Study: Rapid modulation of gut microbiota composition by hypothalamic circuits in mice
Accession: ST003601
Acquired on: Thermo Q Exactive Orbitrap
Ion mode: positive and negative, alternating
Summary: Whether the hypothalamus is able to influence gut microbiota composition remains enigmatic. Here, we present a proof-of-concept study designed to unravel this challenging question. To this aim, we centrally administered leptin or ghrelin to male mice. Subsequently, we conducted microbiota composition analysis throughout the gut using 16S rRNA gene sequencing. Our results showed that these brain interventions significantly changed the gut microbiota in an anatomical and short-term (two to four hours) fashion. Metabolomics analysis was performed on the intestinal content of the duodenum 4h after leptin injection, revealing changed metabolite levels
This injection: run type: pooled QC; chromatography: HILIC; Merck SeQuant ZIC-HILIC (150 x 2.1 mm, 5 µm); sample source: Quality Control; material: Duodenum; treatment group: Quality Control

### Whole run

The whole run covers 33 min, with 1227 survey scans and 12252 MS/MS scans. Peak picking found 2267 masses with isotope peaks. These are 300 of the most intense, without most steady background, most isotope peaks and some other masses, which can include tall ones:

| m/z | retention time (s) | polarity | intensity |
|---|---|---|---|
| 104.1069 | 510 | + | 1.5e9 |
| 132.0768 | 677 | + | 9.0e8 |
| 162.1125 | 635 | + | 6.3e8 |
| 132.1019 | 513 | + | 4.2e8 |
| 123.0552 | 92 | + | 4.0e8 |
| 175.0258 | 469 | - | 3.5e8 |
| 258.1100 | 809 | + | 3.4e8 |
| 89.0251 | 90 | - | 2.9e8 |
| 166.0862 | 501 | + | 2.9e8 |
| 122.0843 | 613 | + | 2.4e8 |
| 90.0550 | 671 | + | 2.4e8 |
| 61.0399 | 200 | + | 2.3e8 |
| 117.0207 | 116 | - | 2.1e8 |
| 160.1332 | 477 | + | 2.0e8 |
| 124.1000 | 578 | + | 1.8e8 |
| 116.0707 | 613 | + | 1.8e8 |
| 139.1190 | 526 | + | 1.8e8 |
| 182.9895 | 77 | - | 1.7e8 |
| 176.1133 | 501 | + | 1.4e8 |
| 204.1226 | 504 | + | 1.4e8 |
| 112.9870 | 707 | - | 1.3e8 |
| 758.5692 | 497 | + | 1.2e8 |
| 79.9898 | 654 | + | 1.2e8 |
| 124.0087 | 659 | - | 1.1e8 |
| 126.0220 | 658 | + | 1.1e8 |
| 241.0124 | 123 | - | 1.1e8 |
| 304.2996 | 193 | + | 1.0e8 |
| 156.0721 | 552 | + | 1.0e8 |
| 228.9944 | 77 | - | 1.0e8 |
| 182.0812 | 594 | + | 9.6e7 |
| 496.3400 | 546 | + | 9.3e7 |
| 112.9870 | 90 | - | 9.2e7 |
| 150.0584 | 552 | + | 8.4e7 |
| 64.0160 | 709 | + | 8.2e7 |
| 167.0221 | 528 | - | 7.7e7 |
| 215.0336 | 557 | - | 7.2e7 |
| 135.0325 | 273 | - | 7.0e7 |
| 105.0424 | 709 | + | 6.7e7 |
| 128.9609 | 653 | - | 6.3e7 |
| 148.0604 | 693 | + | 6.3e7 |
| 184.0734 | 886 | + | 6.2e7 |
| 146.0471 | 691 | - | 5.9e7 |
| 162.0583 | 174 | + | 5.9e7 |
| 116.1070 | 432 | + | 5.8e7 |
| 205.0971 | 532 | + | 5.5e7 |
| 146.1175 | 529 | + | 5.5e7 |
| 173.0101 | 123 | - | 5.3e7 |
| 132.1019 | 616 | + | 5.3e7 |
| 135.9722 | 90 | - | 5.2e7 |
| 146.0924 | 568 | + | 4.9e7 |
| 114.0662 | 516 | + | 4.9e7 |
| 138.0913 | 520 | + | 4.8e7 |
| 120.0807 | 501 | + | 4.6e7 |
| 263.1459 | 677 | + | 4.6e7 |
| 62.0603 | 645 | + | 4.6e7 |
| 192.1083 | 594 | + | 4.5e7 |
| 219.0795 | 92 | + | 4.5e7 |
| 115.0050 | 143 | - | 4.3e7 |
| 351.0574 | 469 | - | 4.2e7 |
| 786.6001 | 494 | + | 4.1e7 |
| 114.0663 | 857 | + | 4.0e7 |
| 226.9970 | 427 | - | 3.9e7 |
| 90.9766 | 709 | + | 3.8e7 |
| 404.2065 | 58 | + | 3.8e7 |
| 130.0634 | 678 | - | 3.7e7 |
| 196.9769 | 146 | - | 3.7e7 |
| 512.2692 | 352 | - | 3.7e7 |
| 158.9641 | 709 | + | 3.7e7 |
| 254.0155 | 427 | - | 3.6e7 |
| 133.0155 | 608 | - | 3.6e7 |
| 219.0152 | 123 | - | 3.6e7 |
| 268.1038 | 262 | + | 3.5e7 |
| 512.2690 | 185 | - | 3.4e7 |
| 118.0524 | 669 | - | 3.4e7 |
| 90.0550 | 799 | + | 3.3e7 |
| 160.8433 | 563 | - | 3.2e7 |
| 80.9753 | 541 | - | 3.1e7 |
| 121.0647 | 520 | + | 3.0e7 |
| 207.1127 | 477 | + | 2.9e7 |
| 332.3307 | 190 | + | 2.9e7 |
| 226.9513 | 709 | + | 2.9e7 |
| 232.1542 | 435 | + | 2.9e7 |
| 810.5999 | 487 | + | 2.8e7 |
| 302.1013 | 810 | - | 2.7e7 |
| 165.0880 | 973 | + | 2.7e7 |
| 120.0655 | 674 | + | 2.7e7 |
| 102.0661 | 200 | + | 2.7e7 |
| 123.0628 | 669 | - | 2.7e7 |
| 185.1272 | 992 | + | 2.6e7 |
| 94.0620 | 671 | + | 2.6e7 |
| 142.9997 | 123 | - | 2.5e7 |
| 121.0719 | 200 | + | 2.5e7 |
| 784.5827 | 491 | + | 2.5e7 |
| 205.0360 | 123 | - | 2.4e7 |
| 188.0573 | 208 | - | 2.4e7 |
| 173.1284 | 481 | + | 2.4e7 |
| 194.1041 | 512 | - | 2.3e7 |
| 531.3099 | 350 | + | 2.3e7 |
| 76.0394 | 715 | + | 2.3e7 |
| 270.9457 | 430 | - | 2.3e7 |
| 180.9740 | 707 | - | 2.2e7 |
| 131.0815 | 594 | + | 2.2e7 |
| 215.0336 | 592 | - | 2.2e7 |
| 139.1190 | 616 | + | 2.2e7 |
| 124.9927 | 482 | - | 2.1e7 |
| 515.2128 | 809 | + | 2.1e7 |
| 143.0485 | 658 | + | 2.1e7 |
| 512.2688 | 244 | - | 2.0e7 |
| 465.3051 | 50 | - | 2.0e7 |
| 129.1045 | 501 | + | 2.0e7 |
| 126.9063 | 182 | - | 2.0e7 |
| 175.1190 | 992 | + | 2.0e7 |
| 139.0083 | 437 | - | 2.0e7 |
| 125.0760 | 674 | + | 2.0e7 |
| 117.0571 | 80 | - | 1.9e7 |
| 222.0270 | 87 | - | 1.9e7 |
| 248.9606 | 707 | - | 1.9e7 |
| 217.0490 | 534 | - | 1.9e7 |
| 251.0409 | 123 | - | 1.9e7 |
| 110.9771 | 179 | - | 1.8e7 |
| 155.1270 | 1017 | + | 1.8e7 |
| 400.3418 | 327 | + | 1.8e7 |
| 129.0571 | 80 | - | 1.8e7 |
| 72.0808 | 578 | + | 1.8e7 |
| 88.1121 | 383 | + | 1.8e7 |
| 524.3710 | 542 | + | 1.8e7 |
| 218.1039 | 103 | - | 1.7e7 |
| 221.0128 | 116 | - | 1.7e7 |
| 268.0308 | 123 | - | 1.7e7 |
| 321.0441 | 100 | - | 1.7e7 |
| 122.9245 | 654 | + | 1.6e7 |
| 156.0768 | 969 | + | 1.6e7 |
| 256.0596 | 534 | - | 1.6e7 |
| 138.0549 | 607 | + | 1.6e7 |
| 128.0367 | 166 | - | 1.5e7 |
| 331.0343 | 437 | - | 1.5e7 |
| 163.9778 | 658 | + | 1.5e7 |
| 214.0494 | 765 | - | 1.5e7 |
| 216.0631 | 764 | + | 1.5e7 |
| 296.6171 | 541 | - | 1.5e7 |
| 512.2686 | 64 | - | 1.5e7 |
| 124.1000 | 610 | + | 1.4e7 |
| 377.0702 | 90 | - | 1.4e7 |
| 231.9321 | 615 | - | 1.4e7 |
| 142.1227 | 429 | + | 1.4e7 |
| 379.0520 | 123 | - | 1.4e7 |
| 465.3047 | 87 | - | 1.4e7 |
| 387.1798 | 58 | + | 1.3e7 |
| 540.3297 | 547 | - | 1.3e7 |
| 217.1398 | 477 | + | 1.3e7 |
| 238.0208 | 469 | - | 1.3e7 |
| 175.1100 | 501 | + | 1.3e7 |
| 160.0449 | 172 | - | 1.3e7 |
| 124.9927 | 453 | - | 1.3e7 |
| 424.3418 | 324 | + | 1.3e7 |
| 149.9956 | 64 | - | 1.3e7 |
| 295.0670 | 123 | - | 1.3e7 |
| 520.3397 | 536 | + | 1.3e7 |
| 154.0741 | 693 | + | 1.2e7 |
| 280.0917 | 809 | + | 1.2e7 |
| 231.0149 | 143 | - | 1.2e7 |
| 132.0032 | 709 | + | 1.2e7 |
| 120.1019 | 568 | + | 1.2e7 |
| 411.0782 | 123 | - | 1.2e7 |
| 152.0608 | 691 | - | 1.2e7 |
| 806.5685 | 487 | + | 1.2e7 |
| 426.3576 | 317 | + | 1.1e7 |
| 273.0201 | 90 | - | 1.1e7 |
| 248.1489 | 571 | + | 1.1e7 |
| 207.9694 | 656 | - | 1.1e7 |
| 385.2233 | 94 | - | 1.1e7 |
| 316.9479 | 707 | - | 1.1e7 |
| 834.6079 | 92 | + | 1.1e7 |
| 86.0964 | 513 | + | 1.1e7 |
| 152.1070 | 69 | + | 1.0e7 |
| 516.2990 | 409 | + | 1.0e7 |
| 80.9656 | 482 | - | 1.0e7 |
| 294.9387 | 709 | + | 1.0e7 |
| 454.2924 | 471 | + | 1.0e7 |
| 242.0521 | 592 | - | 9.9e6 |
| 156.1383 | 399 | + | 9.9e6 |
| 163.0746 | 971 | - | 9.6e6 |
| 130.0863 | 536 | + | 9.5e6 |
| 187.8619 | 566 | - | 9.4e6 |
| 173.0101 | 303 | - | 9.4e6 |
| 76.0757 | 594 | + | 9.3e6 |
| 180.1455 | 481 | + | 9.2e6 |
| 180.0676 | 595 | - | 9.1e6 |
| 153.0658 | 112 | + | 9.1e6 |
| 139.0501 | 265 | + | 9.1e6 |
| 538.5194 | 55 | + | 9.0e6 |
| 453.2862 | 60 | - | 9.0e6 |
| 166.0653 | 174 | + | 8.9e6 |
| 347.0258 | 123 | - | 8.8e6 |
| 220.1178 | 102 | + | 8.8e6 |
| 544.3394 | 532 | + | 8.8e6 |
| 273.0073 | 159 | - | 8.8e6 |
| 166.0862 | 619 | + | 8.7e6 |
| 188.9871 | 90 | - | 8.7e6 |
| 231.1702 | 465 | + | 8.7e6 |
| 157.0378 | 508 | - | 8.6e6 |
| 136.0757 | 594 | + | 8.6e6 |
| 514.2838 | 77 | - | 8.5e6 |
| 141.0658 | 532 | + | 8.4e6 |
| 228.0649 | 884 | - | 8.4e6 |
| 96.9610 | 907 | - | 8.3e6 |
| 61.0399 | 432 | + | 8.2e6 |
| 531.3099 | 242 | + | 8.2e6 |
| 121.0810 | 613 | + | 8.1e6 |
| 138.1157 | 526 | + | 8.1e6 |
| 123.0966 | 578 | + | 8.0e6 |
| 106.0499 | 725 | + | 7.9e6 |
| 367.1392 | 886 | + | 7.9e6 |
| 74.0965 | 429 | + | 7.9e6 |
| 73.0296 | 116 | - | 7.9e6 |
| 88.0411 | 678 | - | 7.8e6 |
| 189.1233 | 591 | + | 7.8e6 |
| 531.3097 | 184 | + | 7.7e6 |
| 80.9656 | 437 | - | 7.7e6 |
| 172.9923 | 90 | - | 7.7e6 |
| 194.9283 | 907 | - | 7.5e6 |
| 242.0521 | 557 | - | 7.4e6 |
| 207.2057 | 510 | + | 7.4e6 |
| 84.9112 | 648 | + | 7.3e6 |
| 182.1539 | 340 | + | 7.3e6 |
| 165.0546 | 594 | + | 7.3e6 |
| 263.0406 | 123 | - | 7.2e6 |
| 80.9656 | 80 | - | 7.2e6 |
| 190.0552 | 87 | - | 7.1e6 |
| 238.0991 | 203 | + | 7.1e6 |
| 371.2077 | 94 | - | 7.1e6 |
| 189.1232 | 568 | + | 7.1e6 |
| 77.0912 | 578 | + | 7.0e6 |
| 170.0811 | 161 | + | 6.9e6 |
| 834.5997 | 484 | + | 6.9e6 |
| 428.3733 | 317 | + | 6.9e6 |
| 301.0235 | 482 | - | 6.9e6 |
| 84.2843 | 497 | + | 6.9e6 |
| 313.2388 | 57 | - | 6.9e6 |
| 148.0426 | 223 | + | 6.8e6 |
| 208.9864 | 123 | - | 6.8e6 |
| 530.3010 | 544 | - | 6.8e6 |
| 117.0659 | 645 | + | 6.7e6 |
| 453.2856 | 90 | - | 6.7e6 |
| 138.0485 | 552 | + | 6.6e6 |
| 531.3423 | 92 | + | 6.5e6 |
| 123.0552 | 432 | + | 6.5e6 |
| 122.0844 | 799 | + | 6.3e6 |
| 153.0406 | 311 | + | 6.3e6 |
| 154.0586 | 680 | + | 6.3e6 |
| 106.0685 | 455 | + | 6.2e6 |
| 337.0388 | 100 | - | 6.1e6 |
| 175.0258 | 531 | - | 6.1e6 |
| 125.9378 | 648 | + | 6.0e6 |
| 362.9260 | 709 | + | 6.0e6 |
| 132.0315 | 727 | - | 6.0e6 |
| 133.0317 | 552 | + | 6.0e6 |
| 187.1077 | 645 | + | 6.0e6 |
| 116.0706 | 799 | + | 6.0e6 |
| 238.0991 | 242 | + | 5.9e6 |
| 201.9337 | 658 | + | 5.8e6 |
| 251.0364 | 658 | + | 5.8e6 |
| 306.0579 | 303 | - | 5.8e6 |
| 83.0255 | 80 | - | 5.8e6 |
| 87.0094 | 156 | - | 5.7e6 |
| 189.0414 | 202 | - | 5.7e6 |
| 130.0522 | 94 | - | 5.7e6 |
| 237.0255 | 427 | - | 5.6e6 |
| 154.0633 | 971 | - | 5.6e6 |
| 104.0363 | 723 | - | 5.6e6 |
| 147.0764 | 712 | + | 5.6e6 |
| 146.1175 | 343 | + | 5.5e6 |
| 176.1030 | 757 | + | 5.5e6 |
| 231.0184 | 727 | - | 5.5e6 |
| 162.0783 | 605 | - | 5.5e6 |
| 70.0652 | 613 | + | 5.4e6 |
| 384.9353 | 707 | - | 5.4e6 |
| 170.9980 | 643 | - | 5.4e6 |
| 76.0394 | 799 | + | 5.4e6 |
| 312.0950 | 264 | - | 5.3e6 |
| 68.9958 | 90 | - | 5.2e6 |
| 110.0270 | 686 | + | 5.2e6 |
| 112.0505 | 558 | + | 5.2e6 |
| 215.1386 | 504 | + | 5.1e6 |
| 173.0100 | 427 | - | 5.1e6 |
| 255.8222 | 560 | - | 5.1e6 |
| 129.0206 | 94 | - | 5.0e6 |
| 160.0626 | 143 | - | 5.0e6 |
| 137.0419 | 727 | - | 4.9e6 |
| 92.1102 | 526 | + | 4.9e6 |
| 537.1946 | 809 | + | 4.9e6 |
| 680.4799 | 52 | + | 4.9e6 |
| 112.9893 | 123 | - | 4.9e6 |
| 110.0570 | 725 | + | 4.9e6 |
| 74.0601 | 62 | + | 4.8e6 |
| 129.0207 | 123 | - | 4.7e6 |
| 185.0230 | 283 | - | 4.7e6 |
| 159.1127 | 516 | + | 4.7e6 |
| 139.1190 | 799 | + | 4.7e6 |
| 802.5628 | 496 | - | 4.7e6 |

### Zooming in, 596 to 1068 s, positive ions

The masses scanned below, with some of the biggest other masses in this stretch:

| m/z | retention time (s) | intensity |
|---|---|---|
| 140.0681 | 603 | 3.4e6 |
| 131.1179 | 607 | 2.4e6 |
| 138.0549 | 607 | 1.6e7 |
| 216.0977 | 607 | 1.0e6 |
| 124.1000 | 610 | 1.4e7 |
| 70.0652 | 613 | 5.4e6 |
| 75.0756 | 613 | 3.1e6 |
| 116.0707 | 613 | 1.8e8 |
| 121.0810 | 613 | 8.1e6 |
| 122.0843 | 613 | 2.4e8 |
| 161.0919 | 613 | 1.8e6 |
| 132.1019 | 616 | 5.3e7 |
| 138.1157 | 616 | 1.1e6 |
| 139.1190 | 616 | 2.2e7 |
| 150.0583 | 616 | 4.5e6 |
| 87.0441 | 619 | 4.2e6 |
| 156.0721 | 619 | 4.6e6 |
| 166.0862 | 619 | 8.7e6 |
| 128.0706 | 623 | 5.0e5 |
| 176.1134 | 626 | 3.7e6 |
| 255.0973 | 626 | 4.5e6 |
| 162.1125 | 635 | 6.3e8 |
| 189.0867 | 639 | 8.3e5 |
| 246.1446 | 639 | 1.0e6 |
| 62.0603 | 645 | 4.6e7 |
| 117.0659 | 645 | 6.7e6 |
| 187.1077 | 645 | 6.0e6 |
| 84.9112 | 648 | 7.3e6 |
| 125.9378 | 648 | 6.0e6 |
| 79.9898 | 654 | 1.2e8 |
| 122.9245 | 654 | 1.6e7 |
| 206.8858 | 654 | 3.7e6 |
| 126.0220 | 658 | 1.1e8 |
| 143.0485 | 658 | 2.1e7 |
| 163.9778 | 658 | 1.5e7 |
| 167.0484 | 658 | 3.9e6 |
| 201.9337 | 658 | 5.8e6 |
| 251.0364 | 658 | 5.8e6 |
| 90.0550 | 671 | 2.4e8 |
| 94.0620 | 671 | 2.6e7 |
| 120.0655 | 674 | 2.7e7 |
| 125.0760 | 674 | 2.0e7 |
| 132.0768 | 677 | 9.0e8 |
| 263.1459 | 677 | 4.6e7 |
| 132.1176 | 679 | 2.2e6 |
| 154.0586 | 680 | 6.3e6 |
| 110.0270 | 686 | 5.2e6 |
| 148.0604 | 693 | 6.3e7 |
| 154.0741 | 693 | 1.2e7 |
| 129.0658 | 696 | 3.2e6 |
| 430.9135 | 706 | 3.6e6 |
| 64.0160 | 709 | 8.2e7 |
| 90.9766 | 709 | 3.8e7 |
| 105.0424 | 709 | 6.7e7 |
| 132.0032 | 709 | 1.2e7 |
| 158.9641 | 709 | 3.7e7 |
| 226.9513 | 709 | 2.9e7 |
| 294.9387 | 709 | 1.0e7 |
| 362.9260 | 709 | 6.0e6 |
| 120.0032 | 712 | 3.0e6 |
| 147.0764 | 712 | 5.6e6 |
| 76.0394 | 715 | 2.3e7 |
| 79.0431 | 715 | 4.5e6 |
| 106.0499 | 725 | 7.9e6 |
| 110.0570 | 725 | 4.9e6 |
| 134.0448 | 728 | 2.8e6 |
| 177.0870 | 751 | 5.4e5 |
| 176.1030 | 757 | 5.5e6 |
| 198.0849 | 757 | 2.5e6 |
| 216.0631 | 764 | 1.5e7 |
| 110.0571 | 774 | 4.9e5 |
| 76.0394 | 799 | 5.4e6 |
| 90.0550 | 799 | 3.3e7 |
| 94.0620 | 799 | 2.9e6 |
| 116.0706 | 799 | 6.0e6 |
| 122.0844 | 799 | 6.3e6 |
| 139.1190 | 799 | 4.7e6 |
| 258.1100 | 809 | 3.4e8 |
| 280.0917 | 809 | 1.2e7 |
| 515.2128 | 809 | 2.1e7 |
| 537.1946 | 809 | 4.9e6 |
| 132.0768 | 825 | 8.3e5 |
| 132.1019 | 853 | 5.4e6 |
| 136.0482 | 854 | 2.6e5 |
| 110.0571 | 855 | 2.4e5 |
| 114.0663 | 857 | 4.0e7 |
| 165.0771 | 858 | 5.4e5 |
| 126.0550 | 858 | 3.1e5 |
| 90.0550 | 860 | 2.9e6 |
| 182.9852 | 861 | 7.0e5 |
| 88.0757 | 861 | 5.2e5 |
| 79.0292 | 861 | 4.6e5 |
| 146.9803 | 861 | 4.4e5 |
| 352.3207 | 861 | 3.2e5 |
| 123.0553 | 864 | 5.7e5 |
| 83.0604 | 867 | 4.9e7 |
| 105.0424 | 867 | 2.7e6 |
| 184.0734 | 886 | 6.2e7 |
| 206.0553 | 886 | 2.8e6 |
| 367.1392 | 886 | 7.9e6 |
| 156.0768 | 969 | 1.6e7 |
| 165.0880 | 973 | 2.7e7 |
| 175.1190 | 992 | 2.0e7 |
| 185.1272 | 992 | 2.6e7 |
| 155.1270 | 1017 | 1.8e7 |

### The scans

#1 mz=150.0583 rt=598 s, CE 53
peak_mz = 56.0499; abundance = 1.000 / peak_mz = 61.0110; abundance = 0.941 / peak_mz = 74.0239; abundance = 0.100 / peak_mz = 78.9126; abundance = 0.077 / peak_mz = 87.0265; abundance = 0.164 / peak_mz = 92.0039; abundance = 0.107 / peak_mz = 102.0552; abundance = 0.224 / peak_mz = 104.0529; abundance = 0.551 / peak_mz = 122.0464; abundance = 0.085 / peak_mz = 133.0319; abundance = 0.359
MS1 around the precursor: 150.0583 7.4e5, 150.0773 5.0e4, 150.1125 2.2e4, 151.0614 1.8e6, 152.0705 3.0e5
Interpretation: Methionine, C5H11NO2S, [M+H]+, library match (level 2). SMILES C(N)(CCSC)C(=O)O. (Organic acids and derivatives / Carboxylic acids and derivatives).
Assigned peaks:
  133.0319 C5H9O2S+
  104.0529 C4H10NS+
  102.0552 C4H8NO2+
  87.0265 C4H7S+
  74.0239 C2H4NO2+
  61.0110 C2H5S+
  56.0499 C3H6N+

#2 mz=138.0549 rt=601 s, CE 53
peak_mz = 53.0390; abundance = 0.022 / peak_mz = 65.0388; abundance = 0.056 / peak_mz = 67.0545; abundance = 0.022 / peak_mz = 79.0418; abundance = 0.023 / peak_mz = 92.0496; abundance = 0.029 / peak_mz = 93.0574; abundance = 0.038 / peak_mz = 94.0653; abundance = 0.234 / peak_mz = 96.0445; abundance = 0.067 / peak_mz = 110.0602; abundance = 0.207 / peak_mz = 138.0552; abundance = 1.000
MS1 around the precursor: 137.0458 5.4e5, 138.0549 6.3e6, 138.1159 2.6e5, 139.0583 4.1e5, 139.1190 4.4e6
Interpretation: Composition C7H8NO2+; not identified further. (p = 1.00). Class: Pyridines and derivatives.
Assigned peaks:
  138.0552 C7H8NO2+ precursor
  110.0602 C6H8NO+
  96.0445 C5H6NO+
  94.0653 C6H8N+
  93.0574 C6H7N+•
  92.0496 C6H6N+
  67.0545 C5H7+
  65.0388 C5H5+
  53.0390 C4H5+

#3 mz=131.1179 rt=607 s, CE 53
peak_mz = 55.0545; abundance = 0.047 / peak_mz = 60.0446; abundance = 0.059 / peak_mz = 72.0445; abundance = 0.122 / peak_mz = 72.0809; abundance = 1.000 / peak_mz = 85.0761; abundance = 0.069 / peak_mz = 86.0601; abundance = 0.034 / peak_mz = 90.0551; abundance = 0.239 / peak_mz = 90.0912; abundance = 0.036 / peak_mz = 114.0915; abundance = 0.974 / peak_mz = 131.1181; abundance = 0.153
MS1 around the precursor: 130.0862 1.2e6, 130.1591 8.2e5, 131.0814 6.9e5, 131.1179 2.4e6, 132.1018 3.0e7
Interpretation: N-acetylputrescine, C6H14N2O, [M+H]+, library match (level 2). SMILES CC(=O)NCCCCN. Belongs to Organic acids and derivatives > Carboximidic acids and derivatives.
Assigned peaks:
  131.1181 C6H15N2O+ precursor
  114.0915 C6H12NO+
  72.0809 C4H10N+
  72.0445 C3H6NO+
  60.0446 C2H6NO+
  55.0545 C4H7+

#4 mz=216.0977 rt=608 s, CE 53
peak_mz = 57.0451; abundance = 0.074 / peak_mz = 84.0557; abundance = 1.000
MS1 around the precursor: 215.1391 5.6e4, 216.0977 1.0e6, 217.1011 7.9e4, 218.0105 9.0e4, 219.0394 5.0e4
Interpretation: Likely formula C8H13N3O4 ([M+H]+, ion C8H14N3O4+). (p = 0.97).
Structure candidates for C8H13N3O4 [M+H]+, most likely first:
  5-aminoimidazole ribonucleoside, Nc1cncn1C1OC(CO)C(O)C1O, p=10%
  2-(hydroxymethyl)-5-(1H-1,2,4-triazin-2-yl)oxolane-3,4-diol, OCC1OC(N2C=NC=CN2)C(O)C1O, p=9%
  Nc1cn(C2OC(CO)C(O)C2O)cn1 (in silico), p=4%
  not listed, p=77%
Assigned peaks:
  84.0557 C3H6N3+
  57.0451 C2H5N2+

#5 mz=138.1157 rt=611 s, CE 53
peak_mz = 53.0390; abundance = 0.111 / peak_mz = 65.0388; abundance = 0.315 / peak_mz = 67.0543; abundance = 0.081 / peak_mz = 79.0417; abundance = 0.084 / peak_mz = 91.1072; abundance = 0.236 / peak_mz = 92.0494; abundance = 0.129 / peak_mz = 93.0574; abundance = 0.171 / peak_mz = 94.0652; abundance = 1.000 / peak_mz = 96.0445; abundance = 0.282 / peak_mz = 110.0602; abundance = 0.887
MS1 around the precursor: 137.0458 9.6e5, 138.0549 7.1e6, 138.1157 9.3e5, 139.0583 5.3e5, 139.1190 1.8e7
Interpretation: No annotation. The spectrum may be mixed.

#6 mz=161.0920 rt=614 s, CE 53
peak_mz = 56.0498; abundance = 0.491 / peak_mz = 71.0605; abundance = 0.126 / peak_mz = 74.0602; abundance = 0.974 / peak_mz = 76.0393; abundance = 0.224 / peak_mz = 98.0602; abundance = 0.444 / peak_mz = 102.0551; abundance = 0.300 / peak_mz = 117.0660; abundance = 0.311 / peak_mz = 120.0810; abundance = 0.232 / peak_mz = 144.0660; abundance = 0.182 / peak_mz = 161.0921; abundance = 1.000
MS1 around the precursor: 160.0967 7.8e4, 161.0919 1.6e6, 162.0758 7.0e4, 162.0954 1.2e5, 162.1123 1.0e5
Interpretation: Likely formula C6H12N2O3 ([M+H]+, ion C6H13N2O3+). (p = 0.71). Class: Carboxylic acids and derivatives.
Assigned peaks:
  161.0921 C6H13N2O3+ precursor
  144.0660 C6H10NO3+
  117.0660 C4H9N2O2+
  102.0551 C4H8NO2+
  98.0602 C5H8NO+
  76.0393 C2H6NO2+
  74.0602 C3H8NO+
  71.0605 C3H7N2+
  56.0498 C3H6N+

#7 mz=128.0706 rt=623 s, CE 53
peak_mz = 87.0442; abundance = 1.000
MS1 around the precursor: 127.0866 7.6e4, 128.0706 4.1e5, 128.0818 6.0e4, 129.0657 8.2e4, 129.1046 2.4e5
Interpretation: Composition C6H10NO2+; not identified further. (p = 1.00).
Assigned peaks:
  87.0442 C4H7O2+

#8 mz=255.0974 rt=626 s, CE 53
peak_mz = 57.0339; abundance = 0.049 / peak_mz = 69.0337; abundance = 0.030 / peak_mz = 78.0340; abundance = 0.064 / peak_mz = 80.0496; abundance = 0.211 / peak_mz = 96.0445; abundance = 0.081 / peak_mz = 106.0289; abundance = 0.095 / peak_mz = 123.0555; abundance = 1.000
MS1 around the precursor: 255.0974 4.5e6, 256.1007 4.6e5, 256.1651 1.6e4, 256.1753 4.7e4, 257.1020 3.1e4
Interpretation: [M]+, C11H15N2O5, [n+]1(C2OC(CO)C(O)C2O)cccc(C(N)=O)c1, Nicotinamide riboside [level 2] Isomers are not excluded. Compound class: Organic oxygen compounds > Organooxygen compounds.
Assigned peaks:
  123.0555 C6H7N2O+
  106.0289 C6H4NO+
  96.0445 C5H6NO+
  80.0496 C5H6N+
  78.0340 C5H4N+
  69.0337 C4H5O+
  57.0339 C3H5O+

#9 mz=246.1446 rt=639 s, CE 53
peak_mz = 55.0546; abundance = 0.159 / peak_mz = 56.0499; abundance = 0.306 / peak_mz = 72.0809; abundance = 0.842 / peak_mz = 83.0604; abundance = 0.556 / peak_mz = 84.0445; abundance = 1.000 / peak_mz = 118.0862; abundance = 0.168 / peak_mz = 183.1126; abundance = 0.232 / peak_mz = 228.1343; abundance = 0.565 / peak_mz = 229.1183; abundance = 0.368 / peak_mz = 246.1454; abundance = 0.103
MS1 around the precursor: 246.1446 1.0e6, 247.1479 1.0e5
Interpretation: Likely formula C10H19N3O4 ([M+H]+, ion C10H20N3O4+). (p = 0.99). Class: Carboxylic acids and derivatives.
Structure candidates for C10H19N3O4 [M+H]+, most likely first:
  Glutaminyl-Valine, CC(C)C(NC(=O)C(N)CCC(N)=O)C(=O)O, p=45%
  not listed, p=55%
Assigned peaks:
  246.1454 C10H20N3O4+ precursor
  229.1183 C10H17N2O4+
  228.1343 C10H18N3O3+
  183.1126 C9H15N2O2+
  118.0862 C5H12NO2+
  84.0445 C4H6NO+
  83.0604 C4H7N2+
  72.0809 C4H10N+
  56.0499 C3H6N+
  55.0546 C4H7+

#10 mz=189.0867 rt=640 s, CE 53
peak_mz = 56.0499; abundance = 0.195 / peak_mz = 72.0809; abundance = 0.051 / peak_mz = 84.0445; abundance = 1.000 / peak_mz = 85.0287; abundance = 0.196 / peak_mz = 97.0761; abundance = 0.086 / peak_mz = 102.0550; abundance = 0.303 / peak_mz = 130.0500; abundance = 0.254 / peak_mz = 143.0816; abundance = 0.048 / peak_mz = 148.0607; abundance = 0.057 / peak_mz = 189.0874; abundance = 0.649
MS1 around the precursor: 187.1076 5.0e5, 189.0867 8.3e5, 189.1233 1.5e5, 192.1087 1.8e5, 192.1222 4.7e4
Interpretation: Likely formula C7H12N2O4 ([M+H]+, ion C7H13N2O4+). (p = 0.95). Class: Carboxylic acids and derivatives.
Structure candidates for C7H12N2O4 [M+H]+, most likely first:
  2-(1-aminoethylideneamino)pentanedioic acid, CC(N)=NC(CCC(=O)O)C(=O)O, p=27%
  2-(ethyldiazenyl)pentanedioic acid, CCN=NC(CCC(=O)O)C(=O)O, p=10%
  2-(methyliminomethylamino)pentanedioic acid, CN=CNC(CCC(=O)O)C(=O)O, p=8%
  not listed, p=55%
Assigned peaks:
  189.0874 C7H13N2O4+ precursor
  148.0607 C5H10NO4+
  143.0816 C6H11N2O2+
  130.0500 C5H8NO3+
  102.0550 C4H8NO2+
  97.0761 C5H9N2+
  85.0287 C4H5O2+
  84.0445 C4H6NO+
  72.0809 C4H10N+
  56.0499 C3H6N+

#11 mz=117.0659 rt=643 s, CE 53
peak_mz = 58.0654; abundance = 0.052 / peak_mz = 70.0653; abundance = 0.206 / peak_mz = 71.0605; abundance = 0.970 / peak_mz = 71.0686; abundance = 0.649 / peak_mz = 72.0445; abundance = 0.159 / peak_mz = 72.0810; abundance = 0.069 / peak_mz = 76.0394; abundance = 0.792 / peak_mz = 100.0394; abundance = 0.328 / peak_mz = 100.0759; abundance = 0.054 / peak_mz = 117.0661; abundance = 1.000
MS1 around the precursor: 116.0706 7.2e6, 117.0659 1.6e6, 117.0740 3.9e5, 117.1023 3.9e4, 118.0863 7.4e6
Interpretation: Composition C4H9N2O2+; not identified further. (p = 1.00). Class: Carboxylic acids and derivatives.
Assigned peaks:
  117.0661 C4H9N2O2+ precursor
  100.0394 C4H6NO2+
  76.0394 C2H6NO2+
  72.0445 C3H6NO+
  71.0605 C3H7N2+
  58.0654 C3H8N+

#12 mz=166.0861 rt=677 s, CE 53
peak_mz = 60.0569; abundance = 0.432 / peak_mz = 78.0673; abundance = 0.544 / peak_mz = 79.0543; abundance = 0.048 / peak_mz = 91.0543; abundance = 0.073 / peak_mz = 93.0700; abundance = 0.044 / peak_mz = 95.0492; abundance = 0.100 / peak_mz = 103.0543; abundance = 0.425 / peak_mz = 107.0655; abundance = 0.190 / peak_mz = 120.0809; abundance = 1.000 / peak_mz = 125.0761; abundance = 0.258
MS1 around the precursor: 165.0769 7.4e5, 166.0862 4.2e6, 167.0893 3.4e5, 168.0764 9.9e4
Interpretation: Tentatively Phenylalanine, NC(Cc1ccccc1)C(=O)O (C9H11NO2, [M+H]+). (p = 0.52).
Structure candidates for C9H11NO2 [M+H]+, most likely first:
  Phenylalanine, NC(Cc1ccccc1)C(=O)O, p=52%
  not listed, p=48%
Assigned peaks:
  120.0809 C8H10N+
  103.0543 C8H7+
  95.0492 C6H7O+
  93.0700 C7H9+
  91.0543 C7H7+
  79.0543 C6H7+

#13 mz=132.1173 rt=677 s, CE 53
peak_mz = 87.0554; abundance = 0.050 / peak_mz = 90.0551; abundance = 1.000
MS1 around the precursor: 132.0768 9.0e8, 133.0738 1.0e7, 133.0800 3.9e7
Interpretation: No confident match or formula. The spectrum may be mixed.

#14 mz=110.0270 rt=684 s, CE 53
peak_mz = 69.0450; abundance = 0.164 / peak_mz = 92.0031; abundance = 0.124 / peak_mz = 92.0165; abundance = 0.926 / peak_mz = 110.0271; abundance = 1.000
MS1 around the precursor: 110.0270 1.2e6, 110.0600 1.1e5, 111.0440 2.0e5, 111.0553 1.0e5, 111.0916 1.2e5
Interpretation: Likely formula C2H7NO2S ([M+H]+, ion C2H8NO2S+). (p = 0.98).
Structure candidates for C2H7NO2S [M+H]+, most likely first:
  Hypotaurine, NCCS(=O)O, p=21%
  not listed, p=79%
Assigned peaks:
  110.0271 C2H8NO2S+ precursor
  92.0165 C2H6NOS+

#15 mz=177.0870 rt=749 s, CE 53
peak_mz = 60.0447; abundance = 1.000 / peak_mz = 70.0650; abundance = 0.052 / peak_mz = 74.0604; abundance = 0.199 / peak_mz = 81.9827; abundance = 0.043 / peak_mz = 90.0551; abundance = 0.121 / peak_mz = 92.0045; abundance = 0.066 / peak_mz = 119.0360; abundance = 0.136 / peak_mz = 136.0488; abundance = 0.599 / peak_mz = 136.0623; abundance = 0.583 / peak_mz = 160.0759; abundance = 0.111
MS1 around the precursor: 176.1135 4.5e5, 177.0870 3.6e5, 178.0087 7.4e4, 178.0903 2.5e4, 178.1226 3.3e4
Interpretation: Composition C6H13N2O4+; not identified further. (p = 1.00). Class: Carboxylic acids and derivatives.
Assigned peaks:
  90.0551 C3H8NO2+
  74.0604 C3H8NO+
  70.0650 C4H8N+
  60.0447 C2H6NO+

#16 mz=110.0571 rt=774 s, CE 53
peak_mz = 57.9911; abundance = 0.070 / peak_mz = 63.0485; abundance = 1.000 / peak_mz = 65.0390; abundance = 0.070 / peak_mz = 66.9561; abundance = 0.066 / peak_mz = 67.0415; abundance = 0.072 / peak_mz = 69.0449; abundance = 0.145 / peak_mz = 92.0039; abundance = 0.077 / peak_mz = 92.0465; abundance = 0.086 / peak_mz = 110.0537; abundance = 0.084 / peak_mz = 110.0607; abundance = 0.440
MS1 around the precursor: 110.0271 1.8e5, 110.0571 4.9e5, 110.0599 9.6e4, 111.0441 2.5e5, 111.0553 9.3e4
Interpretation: Unassigned.

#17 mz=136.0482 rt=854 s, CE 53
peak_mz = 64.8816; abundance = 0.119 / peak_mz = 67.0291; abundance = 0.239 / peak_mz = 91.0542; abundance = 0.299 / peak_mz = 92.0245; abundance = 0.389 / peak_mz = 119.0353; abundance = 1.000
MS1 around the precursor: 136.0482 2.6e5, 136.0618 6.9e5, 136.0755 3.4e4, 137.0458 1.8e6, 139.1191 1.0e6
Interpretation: Unassigned. The spectrum may be mixed.

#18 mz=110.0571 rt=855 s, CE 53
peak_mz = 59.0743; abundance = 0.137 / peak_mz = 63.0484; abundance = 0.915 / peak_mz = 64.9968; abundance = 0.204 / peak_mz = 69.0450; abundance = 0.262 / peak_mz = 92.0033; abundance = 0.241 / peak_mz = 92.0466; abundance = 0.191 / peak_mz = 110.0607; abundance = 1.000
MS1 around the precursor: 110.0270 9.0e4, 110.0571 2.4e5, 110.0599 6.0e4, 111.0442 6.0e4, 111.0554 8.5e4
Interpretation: Mass differences fit H2O to 92.0466.

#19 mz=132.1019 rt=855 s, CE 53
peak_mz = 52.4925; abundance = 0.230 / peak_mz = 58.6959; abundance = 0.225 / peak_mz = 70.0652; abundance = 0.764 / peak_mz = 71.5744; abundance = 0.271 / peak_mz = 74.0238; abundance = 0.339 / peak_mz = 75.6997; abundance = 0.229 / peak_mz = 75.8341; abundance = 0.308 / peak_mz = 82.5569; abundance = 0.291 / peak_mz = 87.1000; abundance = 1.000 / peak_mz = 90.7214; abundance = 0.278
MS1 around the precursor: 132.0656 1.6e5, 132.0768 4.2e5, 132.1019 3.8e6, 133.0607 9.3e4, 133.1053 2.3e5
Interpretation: Composition C6H14NO2+; not identified further. Some main peaks are unassigned, so the spectrum may be mixed.

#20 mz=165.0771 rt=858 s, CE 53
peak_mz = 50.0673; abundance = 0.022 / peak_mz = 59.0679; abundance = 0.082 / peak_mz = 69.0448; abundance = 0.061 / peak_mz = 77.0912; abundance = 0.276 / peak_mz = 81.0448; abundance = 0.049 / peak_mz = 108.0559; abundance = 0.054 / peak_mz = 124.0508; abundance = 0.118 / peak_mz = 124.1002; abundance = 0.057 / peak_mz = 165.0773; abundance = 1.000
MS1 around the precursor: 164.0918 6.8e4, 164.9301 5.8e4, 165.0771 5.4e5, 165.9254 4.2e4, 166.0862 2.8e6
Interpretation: Ion formula probably C7H9N4O+.

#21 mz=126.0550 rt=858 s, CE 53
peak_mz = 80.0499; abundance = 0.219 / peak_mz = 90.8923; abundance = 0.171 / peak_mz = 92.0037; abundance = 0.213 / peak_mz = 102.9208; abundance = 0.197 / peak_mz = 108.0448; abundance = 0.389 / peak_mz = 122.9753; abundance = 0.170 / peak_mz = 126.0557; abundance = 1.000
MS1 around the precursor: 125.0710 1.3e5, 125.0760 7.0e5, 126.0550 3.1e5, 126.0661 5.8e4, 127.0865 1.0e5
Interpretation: Composition C6H8NO2+; not identified further.

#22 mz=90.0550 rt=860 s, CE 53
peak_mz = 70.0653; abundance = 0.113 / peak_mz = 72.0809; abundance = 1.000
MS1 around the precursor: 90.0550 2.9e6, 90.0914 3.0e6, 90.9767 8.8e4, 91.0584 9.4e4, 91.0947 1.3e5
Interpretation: Composition C3H8NO2+; not identified further. May be an in-source fragment. Some main peaks are unassigned, so the spectrum may be mixed. The spectrum may be mixed.

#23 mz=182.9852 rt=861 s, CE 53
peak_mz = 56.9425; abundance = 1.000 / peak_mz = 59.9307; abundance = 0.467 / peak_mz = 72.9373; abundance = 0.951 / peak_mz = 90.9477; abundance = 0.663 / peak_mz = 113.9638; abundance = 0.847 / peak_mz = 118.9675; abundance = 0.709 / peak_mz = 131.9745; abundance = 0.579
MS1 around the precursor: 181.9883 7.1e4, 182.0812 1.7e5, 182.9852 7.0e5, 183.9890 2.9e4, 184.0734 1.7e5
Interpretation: Reads as inorganic or metal-containing ion. (p = 0.80)

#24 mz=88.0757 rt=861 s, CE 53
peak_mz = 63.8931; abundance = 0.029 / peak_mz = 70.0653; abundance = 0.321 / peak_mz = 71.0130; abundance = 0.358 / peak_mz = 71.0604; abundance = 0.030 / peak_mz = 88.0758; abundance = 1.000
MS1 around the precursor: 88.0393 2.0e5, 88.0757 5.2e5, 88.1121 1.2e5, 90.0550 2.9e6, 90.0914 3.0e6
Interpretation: Composition C4H10NO+; not identified further. A better scan would help confirm this.

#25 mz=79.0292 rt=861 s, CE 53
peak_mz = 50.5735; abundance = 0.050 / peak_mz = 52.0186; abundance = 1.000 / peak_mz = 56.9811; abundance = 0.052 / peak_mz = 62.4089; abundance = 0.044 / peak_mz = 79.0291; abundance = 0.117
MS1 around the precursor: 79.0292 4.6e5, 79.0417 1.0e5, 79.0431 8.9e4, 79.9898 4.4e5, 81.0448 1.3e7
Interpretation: Likely formula C4H2N2 ([M+H]+, ion C4H3N2+). A better scan would help confirm this. (p = 0.89).
Assigned peaks:
  79.0291 C4H3N2+ precursor
  52.0186 C3H2N+

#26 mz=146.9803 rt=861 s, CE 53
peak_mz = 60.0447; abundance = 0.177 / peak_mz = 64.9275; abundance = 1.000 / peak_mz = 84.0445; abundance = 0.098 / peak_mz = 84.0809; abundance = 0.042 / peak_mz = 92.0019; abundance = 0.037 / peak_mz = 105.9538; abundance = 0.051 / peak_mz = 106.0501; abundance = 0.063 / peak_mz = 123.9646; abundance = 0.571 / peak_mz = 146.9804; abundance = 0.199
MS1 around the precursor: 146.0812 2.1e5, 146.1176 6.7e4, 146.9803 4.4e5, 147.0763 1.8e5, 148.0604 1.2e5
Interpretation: Reads as inorganic or metal-containing ion. (p = 0.80)

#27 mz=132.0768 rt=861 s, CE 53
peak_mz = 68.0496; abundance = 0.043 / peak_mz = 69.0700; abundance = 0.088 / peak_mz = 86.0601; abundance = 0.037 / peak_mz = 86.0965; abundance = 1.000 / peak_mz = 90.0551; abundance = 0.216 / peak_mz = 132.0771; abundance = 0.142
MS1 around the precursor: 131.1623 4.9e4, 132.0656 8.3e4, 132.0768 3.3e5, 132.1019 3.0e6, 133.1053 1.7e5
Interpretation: Composition C4H10N3O2+; not identified further. Some main peaks are unassigned, so the spectrum may be mixed. The spectrum may be mixed.

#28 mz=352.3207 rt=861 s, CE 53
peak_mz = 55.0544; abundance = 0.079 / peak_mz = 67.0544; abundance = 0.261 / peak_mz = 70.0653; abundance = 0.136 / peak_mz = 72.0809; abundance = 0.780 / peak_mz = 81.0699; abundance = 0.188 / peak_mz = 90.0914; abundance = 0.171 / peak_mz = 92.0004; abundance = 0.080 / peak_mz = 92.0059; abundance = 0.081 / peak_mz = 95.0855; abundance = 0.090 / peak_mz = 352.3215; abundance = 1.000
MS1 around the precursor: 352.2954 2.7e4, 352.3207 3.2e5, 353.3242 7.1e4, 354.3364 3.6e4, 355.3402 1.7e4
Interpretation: [M+H]+ of C22H41NO2; a weak lead is 2-(dimethylamino)ethyl (9Z,12Z)-octadeca-9,12-dienoate, CCCCCC=CCC=CCCCCCCCC(=O)OCCN(C)C or something close to it. (p = 0.55). Class: Fatty Acyls.
Assigned peaks:
  352.3215 C22H42NO2+ precursor
  95.0855 C7H11+
  90.0914 C4H12NO+
  81.0699 C6H9+
  72.0809 C4H10N+
  70.0653 C4H8N+
  67.0544 C5H7+
  55.0544 C4H7+

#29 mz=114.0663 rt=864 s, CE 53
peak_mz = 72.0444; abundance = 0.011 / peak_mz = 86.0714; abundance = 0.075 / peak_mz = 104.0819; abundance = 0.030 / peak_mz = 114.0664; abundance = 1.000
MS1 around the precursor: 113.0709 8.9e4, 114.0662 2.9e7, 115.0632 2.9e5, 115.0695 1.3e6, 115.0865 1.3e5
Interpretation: Likely Creatinine, CN1CC(=O)NC1=N (C4H7N3O, [M+H]+). (p = 0.71).
Structure candidates, most likely first:
  Creatinine, CN1CC(=O)NC1=N as [M+H]+, p=71%
  Creatine, CN(CC(=O)O)C(=N)N as [M+H-H2O]+, p=5%
  not listed, p=24%
Assigned peaks:
  114.0664 C4H8N3O+ precursor
  86.0714 C3H8N3+
  72.0444 C3H6NO+

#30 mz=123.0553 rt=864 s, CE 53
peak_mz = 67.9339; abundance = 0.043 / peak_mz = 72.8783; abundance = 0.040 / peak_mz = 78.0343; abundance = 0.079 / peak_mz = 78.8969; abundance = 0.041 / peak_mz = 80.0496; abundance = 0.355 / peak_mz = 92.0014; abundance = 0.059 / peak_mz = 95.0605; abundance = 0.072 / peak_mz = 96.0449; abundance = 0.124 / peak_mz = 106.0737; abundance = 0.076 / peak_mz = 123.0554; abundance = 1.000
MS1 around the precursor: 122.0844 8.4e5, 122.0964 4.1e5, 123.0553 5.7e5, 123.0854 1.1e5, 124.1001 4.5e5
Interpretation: Tentatively Nicotinamide, NC(=O)c1cccnc1 (C6H6N2O, [M+H]+). (p = 0.61). Class: Pyridines and derivatives.
Structure candidates for C6H6N2O [M+H]+, most likely first:
  Nicotinamide, NC(=O)c1cccnc1, p=61%
  not listed, p=39%
Assigned peaks:
  123.0554 C6H7N2O+ precursor
  96.0449 C5H6NO+
  95.0605 C5H7N2+
  80.0496 C5H6N+
  78.0343 C5H4N+

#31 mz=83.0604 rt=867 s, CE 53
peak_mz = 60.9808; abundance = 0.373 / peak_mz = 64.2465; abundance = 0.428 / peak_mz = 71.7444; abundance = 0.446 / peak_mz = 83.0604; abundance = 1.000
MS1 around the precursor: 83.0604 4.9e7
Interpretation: Composition C4H7N2+; not identified further. A better scan would help confirm this. Some main peaks are unassigned, so the spectrum may be mixed.

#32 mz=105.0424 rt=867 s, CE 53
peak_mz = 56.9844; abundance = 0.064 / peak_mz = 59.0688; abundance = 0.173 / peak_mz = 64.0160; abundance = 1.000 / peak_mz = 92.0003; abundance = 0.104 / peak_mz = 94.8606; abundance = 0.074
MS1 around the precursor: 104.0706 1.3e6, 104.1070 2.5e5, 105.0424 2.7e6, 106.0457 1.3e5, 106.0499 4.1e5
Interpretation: Ion formula probably C4H6N2Na+. A better scan would help confirm this. (p = 0.75).
Assigned peaks:
  64.0160 C2H3NNa+

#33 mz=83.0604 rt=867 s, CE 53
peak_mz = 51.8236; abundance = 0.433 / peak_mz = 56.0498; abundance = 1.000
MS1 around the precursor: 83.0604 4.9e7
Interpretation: Likely formula C4H6N2 ([M+H]+, ion C4H7N2+). A better scan would help confirm this. (p = 0.71).
Structure candidates for C4H6N2 [M+H]+, most likely first:
  Fomepizole, Cc1cn[nH]c1, p=33%
  1-Methylimidazole, Cn1ccnc1, p=8%
  not listed, p=59%
Assigned peaks:
  56.0498 C3H6N+

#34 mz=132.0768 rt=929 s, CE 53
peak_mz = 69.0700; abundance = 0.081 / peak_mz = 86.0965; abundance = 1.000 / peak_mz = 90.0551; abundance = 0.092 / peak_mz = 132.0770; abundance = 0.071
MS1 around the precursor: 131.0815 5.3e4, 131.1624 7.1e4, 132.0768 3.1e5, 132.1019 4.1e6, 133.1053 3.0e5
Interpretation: Composition C4H10N3O2+; not identified further. Some main peaks are unassigned, so the spectrum may be mixed. The spectrum may be mixed.

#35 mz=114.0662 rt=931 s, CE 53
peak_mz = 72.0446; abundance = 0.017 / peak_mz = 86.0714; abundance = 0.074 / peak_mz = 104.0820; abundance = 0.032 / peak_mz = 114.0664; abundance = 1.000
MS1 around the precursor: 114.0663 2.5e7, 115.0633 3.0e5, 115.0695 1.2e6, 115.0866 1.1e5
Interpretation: Likely Creatinine, CN1CC(=O)NC1=N (C4H7N3O, [M+H]+). (p = 0.71).
Structure candidates, most likely first:
  Creatinine, CN1CC(=O)NC1=N as [M+H]+, p=71%
  Creatine, CN(CC(=O)O)C(=N)N as [M+H-H2O]+, p=5%
  not listed, p=24%
Assigned peaks:
  114.0664 C4H8N3O+ precursor
  86.0714 C3H8N3+
  72.0446 C3H6NO+

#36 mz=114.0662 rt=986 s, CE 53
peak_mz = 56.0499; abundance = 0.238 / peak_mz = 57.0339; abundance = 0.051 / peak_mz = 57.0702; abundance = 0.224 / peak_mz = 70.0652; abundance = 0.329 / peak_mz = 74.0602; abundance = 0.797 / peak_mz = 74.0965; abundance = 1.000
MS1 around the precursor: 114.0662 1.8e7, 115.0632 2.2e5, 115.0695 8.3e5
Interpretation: Composition C4H8N3O+; not identified further. A better scan would help confirm this.

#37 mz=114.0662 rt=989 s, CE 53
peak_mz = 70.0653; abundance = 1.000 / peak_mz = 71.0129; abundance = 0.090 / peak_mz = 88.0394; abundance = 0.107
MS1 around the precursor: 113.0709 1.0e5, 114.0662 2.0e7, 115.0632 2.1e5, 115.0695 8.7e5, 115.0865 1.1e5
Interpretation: Likely formula C4H7N3O ([M+H]+, ion C4H8N3O+).

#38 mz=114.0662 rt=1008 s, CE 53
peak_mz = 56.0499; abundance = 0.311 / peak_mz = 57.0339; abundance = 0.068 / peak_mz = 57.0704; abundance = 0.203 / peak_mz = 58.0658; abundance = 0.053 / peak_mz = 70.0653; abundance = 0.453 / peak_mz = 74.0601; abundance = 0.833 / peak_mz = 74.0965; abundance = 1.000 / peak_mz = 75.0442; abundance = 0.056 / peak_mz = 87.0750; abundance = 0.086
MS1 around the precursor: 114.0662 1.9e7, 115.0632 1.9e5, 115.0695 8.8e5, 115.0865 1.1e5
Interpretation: Composition C4H8N3O+; not identified further. A better scan would help confirm this.

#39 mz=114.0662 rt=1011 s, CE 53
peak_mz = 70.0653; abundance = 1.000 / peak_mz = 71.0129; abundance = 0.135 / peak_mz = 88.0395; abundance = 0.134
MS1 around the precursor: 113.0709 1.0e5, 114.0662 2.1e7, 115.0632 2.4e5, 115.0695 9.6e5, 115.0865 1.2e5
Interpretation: Composition C4H8N3O+; not identified further. May be an in-source fragment.

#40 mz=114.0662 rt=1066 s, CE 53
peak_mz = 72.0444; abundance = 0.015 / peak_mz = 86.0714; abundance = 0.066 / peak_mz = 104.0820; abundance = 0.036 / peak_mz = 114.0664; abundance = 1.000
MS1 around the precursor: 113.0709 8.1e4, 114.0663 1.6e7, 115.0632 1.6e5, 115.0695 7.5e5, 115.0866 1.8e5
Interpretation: Likely Creatinine, CN1CC(=O)NC1=N (C4H7N3O, [M+H]+). (p = 0.71).
Structure candidates, most likely first:
  Creatinine, CN1CC(=O)NC1=N as [M+H]+, p=71%
  Creatine, CN(CC(=O)O)C(=N)N as [M+H-H2O]+, p=5%
  not listed, p=24%
Assigned peaks:
  114.0664 C4H8N3O+ precursor
  86.0714 C3H8N3+
  72.0444 C3H6NO+

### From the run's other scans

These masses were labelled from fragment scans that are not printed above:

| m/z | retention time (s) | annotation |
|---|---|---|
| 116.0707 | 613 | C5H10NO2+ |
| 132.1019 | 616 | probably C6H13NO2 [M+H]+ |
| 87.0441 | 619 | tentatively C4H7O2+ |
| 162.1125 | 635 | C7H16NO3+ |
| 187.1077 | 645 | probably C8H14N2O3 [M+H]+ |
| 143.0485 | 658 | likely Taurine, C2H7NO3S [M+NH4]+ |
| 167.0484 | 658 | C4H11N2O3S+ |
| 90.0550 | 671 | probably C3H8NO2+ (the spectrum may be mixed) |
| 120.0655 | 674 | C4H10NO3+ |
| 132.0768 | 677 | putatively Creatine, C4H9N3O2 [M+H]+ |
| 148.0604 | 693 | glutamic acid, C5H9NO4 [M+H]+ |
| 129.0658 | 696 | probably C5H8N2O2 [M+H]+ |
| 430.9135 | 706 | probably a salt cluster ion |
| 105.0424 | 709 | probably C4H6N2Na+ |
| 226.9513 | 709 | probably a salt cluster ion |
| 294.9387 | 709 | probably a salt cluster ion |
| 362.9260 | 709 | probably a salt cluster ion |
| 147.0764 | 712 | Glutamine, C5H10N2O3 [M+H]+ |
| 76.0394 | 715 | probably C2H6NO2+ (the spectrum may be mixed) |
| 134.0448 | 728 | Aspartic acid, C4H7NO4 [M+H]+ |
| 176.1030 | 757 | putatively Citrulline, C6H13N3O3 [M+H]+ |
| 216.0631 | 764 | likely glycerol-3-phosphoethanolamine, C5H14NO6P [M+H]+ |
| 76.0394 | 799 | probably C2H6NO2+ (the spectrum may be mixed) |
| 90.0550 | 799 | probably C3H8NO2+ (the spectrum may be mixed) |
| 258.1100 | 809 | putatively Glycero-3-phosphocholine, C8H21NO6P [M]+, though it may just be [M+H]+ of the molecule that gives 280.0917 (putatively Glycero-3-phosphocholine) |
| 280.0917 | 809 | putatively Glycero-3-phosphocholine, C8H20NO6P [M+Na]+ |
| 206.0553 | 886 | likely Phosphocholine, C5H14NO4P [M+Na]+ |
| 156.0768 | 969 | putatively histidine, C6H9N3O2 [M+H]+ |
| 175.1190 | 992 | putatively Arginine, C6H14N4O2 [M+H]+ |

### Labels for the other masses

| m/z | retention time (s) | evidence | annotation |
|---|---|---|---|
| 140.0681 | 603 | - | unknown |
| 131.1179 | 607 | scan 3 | putatively N-acetylputrescine, C6H14N2O [M+H]+ |
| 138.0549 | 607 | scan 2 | C7H8NO2+ |
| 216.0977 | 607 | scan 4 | probably C8H13N3O4 [M+H]+ |
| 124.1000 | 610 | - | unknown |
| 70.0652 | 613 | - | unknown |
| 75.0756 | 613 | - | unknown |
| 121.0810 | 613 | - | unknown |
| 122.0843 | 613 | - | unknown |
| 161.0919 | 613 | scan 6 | probably C6H12N2O3 [M+H]+ |
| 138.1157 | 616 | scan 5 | unknown |
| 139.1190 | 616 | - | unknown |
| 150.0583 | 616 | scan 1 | putatively Methionine, C5H11NO2S [M+H]+ |
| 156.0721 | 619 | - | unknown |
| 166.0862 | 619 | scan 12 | tentatively Phenylalanine, C9H11NO2 [M+H]+ |
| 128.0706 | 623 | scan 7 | C6H10NO2+ |
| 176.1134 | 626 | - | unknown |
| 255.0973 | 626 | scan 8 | putatively Nicotinamide riboside, C11H15N2O5 [M]+ |
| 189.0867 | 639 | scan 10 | probably C7H12N2O4 [M+H]+ |
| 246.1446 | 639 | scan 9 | probably C10H19N3O4 [M+H]+ |
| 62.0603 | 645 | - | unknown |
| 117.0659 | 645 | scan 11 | C4H9N2O2+ |
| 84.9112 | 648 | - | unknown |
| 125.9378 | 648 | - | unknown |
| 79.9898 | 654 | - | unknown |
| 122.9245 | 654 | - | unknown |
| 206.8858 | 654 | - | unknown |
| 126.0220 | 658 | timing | probably [M+H]+ of the molecule that gives 143.0485 (likely Taurine) |
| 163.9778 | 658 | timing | probably [M+K]+ of the molecule that gives 143.0485 (likely Taurine) |
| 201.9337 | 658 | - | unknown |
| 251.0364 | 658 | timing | probably [2M+H]+ of the molecule that gives 143.0485 (likely Taurine) |
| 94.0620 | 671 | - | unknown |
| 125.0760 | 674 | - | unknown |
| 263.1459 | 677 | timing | probably [2M+H]+ of the molecule that gives 132.0768 (putatively Creatine) |
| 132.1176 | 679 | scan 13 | unknown |
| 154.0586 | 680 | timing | probably [M+Na]+ of the molecule that gives 132.0768 (putatively Creatine) |
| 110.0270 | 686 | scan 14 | probably C2H7NO2S [M+H]+ |
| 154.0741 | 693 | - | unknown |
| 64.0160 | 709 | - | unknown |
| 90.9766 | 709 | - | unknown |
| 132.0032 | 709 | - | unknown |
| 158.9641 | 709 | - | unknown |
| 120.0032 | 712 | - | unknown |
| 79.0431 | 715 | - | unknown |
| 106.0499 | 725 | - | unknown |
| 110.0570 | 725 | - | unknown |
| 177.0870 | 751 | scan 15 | C6H13N2O4+ |
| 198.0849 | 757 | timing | probably [M+Na]+ of the molecule that gives 176.1030 (putatively Citrulline) |
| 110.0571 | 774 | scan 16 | unknown |
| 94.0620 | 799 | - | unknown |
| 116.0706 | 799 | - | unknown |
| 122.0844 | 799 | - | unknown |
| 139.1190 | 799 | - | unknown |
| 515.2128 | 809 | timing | probably [2M+H]+ of the molecule that gives 280.0917 (putatively Glycero-3-phosphocholine) |
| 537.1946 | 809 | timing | probably [2M+Na]+ of the molecule that gives 280.0917 (putatively Glycero-3-phosphocholine) |
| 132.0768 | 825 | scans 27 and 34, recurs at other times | probably C4H10N3O2+ (the spectrum may be mixed) (perhaps background, or a peak's tail) |
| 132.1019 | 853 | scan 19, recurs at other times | probably C6H14NO2+ (the spectrum may be mixed) (perhaps background, or a peak's tail) |
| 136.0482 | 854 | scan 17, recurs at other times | unknown (perhaps background, or a peak's tail) |
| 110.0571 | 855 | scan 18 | unknown |
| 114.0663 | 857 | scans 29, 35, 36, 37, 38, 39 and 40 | likely Creatinine, C4H7N3O [M+H]+ |
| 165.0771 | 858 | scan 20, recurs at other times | tentatively C7H9N4O+ (perhaps background, or a peak's tail) |
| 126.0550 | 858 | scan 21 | probably C6H8NO2+ |
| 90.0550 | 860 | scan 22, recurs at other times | probably C3H8NO2+ (the spectrum may be mixed) (perhaps background, or a peak's tail) |
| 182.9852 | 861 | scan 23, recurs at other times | probably an inorganic or metal-containing ion (perhaps background, or a peak's tail) |
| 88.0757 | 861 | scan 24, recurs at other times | probably C4H10NO+ (perhaps background, or a peak's tail) |
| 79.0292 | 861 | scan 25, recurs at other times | probably C4H2N2 [M+H]+ (perhaps background, or a peak's tail) |
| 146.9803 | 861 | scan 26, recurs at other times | probably an inorganic or metal-containing ion (perhaps background, or a peak's tail) |
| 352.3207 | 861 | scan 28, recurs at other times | tentatively 2-(dimethylamino)ethyl (9Z,12Z)-octadeca-9,12-dienoate or an isomer, C22H41NO2 [M+H]+ (perhaps background, or a peak's tail) |
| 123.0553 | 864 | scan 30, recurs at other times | tentatively Nicotinamide, C6H6N2O [M+H]+ (perhaps background, or a peak's tail) |
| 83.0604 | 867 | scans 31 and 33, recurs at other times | probably C4H6N2 [M+H]+ (perhaps background, or a peak's tail) |
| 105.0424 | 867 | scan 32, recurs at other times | tentatively C4H6N2Na+ (perhaps background, or a peak's tail) |
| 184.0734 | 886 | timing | probably [M+H]+ of the molecule that gives 206.0553 (likely Phosphocholine) |
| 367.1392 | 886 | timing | probably [2M+H]+ of the molecule that gives 206.0553 (likely Phosphocholine) |
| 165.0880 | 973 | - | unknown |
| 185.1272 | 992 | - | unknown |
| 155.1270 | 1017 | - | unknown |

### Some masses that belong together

- At 658 s, 4 masses probably come from one molecule, likely Taurine (C2H7NO3S): 143.0485 [M+NH4]+, 126.0220 [M+H]+, 163.9778 [M+K]+ and 251.0364 [2M+H]+.
- At 677 s, 3 masses probably come from one molecule, putatively Creatine (C4H9N3O2): 132.0768 [M+H]+, 154.0586 [M+Na]+ and 263.1459 [2M+H]+.
- At 757 s, 2 masses probably come from one molecule, putatively Citrulline (C6H13N3O3): 176.1030 [M+H]+ and 198.0849 [M+Na]+.
- At 809 s, 3 masses probably come from one molecule, putatively Glycero-3-phosphocholine (C8H20NO6P): 280.0917 [M+Na]+, 515.2128 [2M+H]+ and 537.1946 [2M+Na]+.
- At 886 s, 3 masses probably come from one molecule, likely Phosphocholine (C5H14NO4P): 206.0553 [M+Na]+, 184.0734 [M+H]+ and 367.1392 [2M+H]+.